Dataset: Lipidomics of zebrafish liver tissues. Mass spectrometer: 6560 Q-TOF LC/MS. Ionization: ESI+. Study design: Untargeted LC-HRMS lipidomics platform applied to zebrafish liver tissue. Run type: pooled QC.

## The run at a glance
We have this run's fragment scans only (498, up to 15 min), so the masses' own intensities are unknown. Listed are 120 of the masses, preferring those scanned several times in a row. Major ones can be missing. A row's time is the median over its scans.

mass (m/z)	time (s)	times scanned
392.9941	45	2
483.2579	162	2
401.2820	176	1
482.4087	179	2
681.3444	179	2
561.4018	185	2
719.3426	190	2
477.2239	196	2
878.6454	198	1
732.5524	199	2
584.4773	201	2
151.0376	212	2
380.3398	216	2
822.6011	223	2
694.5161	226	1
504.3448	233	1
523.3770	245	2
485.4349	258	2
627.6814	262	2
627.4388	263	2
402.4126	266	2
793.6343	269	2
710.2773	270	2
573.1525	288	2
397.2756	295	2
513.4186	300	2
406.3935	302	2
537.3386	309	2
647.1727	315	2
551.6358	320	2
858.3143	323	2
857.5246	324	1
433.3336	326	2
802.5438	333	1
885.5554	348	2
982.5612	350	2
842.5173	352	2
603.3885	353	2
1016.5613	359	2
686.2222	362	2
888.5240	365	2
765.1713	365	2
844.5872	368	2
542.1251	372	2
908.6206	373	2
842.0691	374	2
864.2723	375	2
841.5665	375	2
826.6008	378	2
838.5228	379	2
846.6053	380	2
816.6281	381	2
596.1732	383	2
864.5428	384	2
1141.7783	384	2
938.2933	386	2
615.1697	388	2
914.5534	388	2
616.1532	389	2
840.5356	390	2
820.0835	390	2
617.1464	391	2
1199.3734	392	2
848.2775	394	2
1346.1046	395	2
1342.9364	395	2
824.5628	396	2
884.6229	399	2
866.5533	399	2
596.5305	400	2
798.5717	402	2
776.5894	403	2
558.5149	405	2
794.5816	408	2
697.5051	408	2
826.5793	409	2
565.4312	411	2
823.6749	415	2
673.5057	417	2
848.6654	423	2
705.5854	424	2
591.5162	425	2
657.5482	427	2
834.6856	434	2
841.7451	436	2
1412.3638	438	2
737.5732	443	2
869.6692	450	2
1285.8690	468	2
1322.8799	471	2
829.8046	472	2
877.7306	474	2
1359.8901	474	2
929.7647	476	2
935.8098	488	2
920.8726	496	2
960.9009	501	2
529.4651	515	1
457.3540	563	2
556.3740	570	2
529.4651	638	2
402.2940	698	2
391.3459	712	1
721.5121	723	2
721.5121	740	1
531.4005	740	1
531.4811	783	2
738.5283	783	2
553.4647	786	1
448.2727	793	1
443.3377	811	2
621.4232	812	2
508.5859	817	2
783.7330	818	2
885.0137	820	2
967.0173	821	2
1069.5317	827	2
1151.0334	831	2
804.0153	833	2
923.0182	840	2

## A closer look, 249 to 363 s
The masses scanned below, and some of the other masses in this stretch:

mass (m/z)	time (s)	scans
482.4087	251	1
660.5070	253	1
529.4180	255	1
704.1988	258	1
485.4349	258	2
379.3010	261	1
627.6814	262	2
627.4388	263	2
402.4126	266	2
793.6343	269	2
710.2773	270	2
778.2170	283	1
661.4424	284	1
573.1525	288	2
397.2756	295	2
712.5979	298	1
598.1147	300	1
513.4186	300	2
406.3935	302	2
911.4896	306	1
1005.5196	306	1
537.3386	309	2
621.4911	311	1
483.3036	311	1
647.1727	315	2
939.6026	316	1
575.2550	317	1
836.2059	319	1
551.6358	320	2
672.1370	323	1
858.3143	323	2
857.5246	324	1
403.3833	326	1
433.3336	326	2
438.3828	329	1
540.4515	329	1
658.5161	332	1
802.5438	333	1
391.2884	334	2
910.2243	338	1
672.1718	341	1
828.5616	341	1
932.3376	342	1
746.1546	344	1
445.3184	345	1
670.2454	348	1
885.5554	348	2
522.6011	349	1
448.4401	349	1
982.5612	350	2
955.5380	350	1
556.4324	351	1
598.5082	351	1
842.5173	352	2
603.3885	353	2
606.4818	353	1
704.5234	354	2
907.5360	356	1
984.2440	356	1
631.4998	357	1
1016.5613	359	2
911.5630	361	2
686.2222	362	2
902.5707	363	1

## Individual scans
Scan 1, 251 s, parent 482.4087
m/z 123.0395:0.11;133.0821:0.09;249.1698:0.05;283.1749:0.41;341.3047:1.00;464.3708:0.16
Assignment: Ion C25H56NO7+, likely [M+NH4]+ of C25H52O7; structure open. Some main peaks are unassigned, so the spectrum may be mixed.

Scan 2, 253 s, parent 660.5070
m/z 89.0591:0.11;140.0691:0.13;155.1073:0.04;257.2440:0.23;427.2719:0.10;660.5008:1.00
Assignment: Fragments with one fitting formula: 155.1073 C9H15O2+, 89.0591 C4H9O2+. Possible markers: 89.0591 (polyethylene glycol unit).

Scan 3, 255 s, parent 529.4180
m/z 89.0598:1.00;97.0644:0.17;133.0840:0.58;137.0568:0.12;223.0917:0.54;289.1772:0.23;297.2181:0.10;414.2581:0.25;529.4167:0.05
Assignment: Best ion formula, uncertain: C26H58NO9+. What was isolated is the M+1 isotope of that ion.

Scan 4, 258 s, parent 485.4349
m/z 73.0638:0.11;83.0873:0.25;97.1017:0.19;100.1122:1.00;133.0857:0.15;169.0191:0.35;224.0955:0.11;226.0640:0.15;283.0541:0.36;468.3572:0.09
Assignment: Fragments with one fitting formula: 100.1122 C6H14N+, 97.1017 C7H13+.

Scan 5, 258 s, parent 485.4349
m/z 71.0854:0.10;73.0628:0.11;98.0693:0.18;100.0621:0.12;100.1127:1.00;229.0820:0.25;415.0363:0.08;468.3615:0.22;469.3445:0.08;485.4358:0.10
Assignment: Fragments with one fitting formula: 100.1127 C6H14N+, 71.0854 C5H11+. Candidate ion formulas, none certain: C28H57N2O4+, score 0.23.

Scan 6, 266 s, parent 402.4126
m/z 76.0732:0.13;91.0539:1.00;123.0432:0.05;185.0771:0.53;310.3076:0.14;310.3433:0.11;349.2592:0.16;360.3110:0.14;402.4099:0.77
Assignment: Ion formula C28H52N+; adduct and structure open.

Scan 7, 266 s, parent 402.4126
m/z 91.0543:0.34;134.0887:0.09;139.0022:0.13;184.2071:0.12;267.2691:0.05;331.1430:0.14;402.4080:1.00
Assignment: Best ion formula, uncertain: C28H52N+.

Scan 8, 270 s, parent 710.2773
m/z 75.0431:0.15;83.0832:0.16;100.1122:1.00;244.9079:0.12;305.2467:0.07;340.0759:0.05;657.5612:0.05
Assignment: Fragments with one fitting formula: 100.1122 C6H14N+, 75.0431 C3H7O2+.

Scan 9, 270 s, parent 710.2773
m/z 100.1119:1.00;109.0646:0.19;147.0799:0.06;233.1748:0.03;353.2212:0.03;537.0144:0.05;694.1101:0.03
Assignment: Fragments with one fitting formula: 100.1119 C6H14N+. Candidate ion formulas, none certain: C26H48NO21+, score 0.12.

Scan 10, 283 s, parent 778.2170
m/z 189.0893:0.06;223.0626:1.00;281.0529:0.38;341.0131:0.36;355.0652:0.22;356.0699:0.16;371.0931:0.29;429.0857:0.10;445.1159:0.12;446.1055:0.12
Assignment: Likely siloxane background ion. This scan alone may not settle the call. Confidence 0.93.

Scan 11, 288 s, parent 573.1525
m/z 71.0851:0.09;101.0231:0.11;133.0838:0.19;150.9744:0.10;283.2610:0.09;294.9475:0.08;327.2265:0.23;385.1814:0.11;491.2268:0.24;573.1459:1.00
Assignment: Fragments with one fitting formula: 101.0231 C4H5O3+, 71.0851 C5H11+.

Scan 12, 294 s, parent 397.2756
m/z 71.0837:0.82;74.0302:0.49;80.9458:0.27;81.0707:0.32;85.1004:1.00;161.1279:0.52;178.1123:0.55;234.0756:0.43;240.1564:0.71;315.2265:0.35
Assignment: Tentatively the lipid LPA O-16:0 (C19H41O6P, [M+H]+).

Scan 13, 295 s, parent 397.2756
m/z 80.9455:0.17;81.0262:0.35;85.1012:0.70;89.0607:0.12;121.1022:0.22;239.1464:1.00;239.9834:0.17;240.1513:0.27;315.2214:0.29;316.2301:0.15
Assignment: Best ion formula, uncertain: C19H42O6P+.

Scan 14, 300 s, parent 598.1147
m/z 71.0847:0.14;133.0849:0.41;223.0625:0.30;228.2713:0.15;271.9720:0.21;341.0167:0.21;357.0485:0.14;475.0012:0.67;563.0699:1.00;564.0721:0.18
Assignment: Losses from the precursor: H2O + NH3 to 563.0699. Fragments with one fitting formula: 71.0847 C5H11+.

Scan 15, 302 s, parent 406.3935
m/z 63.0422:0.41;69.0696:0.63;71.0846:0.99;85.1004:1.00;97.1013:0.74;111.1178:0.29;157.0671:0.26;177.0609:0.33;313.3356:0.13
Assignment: Fragments with one fitting formula: 97.1013 C7H13+, 85.1004 C6H13+, 71.0846 C5H11+, 69.0696 C5H9+.

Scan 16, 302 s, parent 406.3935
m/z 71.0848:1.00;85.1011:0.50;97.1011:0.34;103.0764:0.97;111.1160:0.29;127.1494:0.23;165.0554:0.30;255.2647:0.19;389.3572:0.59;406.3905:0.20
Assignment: Fragments with one fitting formula: 111.1160 C8H15+, 97.1011 C7H13+, 85.1011 C6H13+, 71.0848 C5H11+.

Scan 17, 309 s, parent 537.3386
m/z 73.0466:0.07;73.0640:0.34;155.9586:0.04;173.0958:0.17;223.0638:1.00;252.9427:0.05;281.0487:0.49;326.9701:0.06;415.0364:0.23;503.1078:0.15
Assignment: Likely siloxane background ion. Confidence 0.95.

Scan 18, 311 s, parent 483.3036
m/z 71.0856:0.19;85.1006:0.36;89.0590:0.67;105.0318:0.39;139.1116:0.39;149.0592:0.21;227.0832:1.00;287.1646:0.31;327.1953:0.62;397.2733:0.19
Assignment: Fragments with one fitting formula: 89.0590 C4H9O2+, 85.1006 C6H13+, 71.0856 C5H11+. Possible markers: 89.0590 (polyethylene glycol unit). Candidate ion formulas, none certain: C24H43N4O4S+, score 0.08.

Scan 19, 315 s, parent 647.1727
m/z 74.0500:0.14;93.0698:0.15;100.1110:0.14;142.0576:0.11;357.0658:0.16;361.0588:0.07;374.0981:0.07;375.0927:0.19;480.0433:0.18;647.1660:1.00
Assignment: Fragments with one fitting formula: 100.1110 C6H14N+, 93.0698 C7H9+.

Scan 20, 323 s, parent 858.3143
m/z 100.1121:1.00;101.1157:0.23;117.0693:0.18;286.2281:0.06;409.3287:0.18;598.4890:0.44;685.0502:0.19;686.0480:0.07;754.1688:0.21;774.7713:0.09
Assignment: Fragments with one fitting formula: 117.0693 C9H9+, 100.1121 C6H14N+.

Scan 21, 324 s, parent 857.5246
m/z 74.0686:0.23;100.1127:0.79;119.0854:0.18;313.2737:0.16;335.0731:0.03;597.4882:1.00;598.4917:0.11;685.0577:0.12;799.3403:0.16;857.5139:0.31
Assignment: Best ion formula, uncertain: C45H78O13P+.

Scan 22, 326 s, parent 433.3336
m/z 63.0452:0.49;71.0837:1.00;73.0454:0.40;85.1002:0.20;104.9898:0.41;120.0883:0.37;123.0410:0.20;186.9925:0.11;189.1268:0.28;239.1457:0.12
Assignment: Best ion formula, uncertain: C27H45O4+. This scan alone may not settle the call. Some main peaks are unassigned, so the spectrum may be mixed.

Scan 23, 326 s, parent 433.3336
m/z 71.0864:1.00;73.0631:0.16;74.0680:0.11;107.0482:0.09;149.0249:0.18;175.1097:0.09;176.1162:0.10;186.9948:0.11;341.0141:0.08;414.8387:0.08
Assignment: Best ion formula, uncertain: C27H45O4+. Confidence 0.55.
Ranked candidates for C27H44O4 [M+H]+: 2-O-decyl 1-O-nonyl benzene-1,2-dicarboxylate, CCCCCCCCCCOC(=O)c1ccccc1C(=O)OCCCCCCCCC 0.17; CC(C)CCCCCCCOC(=O)c1ccccc1C(=O)OCCCCCCC(C)C 0.06; CC(C)CCCCCCCCOC(=O)c1ccccc1C(=O)OCCCCCC(C)C 0.05; something else 0.72
Annotated peaks: 71.0864 = C5H11+; 107.0482 = C7H7O+

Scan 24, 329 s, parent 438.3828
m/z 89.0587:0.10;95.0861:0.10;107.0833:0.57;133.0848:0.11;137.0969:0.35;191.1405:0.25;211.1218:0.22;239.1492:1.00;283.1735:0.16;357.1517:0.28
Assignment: Best ion formula, uncertain: C23H52NO6+. This scan alone may not settle the call. Confidence 0.62.
Annotated peaks: 95.0861 = C7H11+; 137.0969 = C9H13O+; 239.1492 = C10H23O6+ loss of C13H29N

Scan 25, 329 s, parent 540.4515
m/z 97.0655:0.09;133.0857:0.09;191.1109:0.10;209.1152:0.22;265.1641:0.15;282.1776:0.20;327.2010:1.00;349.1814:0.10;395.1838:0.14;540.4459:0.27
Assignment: [M+NH4]+ of C28H58O8; probably CCCCCCCCCCCCCCOCCOCCOCCOCCOCCOCCOCCO or a near isomer. Confidence 0.72.
Annotated peaks: 97.0655 = C6H9O+; 265.1641 = C12H25O6+; 327.2010 = C14H31O8+; 540.4459 = C28H62NO8+ (precursor)

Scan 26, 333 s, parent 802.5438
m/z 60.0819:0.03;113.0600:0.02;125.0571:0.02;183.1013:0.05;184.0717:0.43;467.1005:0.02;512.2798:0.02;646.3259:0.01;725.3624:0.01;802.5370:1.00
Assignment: Fragments are those of a phosphatidylcholine. Mass fits PC 38:8, C46H76NO8P, as [M+H]+.
Annotated peaks: 183.1013 = C10H15O3+; 512.2798 = C26H43NO7P+; 802.5370 = C46H77NO8P+ (precursor)

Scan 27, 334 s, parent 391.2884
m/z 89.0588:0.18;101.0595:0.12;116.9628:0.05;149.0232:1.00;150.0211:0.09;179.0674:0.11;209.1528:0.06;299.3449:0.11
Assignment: Ion formula C24H39O4+; adduct and structure open. Confidence 0.95. Class: Benzene and substituted derivatives.
Ranked candidates for C24H38O4 [M+H]+: Dioctyl Phthalate, CCCCCCCCOC(=O)c1ccccc1C(=O)OCCCCCCCC 0.07; Diisooctyl phthalate, CC(C)CCCCCOC(=O)c1ccccc1C(=O)OCCCCCC(C)C 0.05; Di-n-2-propylpentylphthalate, CCCC(CCC)COC(=O)c1ccccc1C(=O)OCC(CCC)CCC 0.04; something else 0.84
Annotated peaks: 101.0595 = C5H9O2+; 149.0232 = C8H5O3+; 209.1528 = C13H21O2+ loss of C11H18O2

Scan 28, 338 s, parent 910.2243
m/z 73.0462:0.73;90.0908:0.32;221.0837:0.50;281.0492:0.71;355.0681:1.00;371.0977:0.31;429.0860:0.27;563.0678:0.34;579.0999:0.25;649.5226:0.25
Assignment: Fragments with one fitting formula: 90.0908 C4H12NO+.

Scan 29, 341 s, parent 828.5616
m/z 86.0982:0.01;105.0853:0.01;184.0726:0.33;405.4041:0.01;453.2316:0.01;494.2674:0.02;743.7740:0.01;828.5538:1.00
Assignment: phosphatidylcholine; PC 40:9; C48H78NO8P; [M+H]+.
Annotated peaks: 184.0726 = C5H15NO4P+; 494.2674 = C26H41NO6P+; 828.5538 = C48H79NO8P+ (precursor)

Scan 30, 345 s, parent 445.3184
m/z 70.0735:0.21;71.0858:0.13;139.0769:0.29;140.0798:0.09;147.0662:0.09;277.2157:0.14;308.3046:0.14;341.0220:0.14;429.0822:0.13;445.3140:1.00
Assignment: Best ion formula, uncertain: C22H46NaO7+. Another ion of the same compound would help confirm this.

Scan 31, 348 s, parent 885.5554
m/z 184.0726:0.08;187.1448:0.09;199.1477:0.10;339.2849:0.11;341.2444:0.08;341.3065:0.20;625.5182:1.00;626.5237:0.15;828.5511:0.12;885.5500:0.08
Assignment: Ion C47H82O13P+, likely [M+H]+ of C47H81O13P; structure open. Confidence 0.92. Class: Glycerophospholipids.
Annotated peaks: 199.1477 = C15H19+; 341.2444 = C16H38O5P+; 341.3065 = C21H41O3+; 828.5511 = C45H81O11P+•; 885.5500 = C47H82O13P+ (precursor)

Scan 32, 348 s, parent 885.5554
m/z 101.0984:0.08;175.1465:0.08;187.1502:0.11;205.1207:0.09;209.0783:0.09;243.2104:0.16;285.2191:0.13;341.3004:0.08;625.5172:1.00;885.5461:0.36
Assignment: Ion C47H82O13P+, likely [M+H]+ of C47H81O13P; structure open. Confidence 0.79.
Annotated peaks: 243.2104 = C18H27+; 285.2191 = C20H29O+; 885.5461 = C47H82O13P+ (precursor)

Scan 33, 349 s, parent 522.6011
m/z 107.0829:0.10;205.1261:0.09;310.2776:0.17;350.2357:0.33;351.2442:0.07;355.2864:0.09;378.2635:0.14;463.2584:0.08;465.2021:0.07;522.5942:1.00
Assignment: Best ion formula, uncertain: C36H76N+.

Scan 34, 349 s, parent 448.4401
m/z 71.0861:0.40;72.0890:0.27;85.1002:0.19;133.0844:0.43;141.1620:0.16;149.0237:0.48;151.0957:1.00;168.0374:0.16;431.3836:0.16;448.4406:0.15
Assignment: [M+NH4]+ of C26H54O4; a weak lead is 2-[2-(2-icosoxyethoxy)ethoxy]ethanol, CCCCCCCCCCCCCCCCCCCCOCCOCCOCCO or something close to it.

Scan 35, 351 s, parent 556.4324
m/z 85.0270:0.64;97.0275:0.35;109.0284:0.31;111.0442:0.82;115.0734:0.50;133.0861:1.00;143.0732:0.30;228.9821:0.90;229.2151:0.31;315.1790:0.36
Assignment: Fragments with one fitting formula: 133.0861 C6H13O3+, 111.0442 C6H7O2+. Possible markers: 133.0861 (polyethylene glycol unit).

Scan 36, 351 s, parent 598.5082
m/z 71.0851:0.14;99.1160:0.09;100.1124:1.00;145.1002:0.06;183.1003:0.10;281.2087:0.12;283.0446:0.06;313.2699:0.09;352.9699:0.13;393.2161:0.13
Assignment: Fragments with one fitting formula: 100.1124 C6H14N+, 99.1160 C7H15+, 71.0851 C5H11+.

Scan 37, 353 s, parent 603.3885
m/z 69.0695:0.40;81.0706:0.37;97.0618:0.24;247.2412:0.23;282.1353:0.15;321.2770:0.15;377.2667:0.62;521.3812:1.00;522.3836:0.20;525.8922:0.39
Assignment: Fragments with one fitting formula: 81.0706 C6H9+, 69.0695 C5H9+.

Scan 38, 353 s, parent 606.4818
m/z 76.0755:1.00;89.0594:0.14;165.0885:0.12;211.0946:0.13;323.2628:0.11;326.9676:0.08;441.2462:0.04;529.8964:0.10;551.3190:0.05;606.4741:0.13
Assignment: Fragments with one fitting formula: 89.0594 C4H9O2+, 76.0755 C3H10NO+.

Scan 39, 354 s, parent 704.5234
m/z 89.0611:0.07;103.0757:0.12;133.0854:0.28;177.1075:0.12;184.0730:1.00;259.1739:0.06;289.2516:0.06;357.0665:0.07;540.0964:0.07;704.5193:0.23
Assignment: Likely the lipid PC 30:1 (C38H74NO8P, [M+H]+). This scan alone may not settle the call. Confidence 0.80.
Annotated peaks: 103.0757 = C5H11O2+; 184.0730 = C5H15NO4P+; 289.2516 = C20H33O+; 704.5193 = C38H75NO8P+ (precursor)

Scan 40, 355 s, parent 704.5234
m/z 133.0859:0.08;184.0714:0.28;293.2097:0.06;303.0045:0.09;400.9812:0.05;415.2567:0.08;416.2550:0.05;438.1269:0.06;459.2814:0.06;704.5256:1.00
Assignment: Ion formula C38H75NO8P+; adduct and structure open. This scan alone may not settle the call.

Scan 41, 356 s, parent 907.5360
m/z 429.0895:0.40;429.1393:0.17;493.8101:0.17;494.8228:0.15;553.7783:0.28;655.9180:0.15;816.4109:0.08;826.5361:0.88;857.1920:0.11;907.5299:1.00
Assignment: Best ion formula, uncertain: C47H81NaO13P+. This scan alone may not settle the call.

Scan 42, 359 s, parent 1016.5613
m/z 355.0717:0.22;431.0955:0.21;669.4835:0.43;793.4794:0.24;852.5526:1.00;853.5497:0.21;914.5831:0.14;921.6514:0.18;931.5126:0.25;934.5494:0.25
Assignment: Unknown.

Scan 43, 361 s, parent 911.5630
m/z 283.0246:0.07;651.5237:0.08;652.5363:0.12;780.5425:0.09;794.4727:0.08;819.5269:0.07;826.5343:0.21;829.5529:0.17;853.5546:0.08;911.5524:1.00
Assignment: Tentatively the lipid PI 38:3 (C47H85O13P, [M+Na]+). Another ion of the same compound would help confirm this. Confidence 0.64.

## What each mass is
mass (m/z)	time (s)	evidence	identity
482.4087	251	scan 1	probably C25H52O7 [M+NH4]+ (the spectrum may be mixed)
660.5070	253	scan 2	unknown
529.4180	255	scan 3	perhaps an isotope peak of C26H58NO9+
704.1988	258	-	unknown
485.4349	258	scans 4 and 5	unknown
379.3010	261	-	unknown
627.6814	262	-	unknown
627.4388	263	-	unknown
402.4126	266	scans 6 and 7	probably C28H52N+
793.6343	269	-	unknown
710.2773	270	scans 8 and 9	unknown
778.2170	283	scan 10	probably a siloxane background ion
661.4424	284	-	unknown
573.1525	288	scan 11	unknown
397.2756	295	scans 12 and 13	tentatively LPA O-16:0, C19H41O6P [M+H]+
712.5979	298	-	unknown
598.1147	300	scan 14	unknown
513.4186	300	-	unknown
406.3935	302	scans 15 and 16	unknown
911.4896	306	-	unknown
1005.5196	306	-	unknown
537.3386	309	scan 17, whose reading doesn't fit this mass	unknown
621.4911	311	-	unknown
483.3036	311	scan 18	unknown
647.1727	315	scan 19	unknown
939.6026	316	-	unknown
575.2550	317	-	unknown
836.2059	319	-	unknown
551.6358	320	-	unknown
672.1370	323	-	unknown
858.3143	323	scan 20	unknown
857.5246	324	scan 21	tentatively C45H78O13P+
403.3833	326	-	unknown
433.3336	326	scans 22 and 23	tentatively C27H45O4+ (the spectrum may be mixed)
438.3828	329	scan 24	tentatively C23H52NO6+
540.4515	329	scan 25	likely CCCCCCCCCCCCCCOCCOCCOCCOCCOCCOCCOCCO or an isomer, C28H58O8 [M+NH4]+, usually a lab contaminant
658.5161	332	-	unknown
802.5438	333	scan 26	PC 38:8, C46H76NO8P [M+H]+
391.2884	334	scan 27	C24H39O4+
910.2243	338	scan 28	unknown
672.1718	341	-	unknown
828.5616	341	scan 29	PC 40:9, C48H78NO8P [M+H]+
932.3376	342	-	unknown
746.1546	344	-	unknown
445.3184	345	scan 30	tentatively C22H46NaO7+
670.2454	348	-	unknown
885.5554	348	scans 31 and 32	probably C47H81O13P [M+H]+
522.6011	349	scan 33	tentatively C36H76N+
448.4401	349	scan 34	tentatively 2-[2-(2-icosoxyethoxy)ethoxy]ethanol or an isomer, C26H54O4 [M+NH4]+, usually a lab contaminant
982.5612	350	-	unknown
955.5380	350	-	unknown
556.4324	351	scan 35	unknown
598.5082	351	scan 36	unknown
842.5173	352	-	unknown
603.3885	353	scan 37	unknown
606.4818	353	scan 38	unknown
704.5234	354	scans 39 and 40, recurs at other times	likely PC 30:1, C38H74NO8P [M+H]+ (perhaps background, or a peak's tail)
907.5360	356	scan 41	tentatively C47H81NaO13P+
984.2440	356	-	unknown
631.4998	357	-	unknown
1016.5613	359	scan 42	unknown
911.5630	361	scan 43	tentatively PI 38:3, C47H85O13P [M+Na]+
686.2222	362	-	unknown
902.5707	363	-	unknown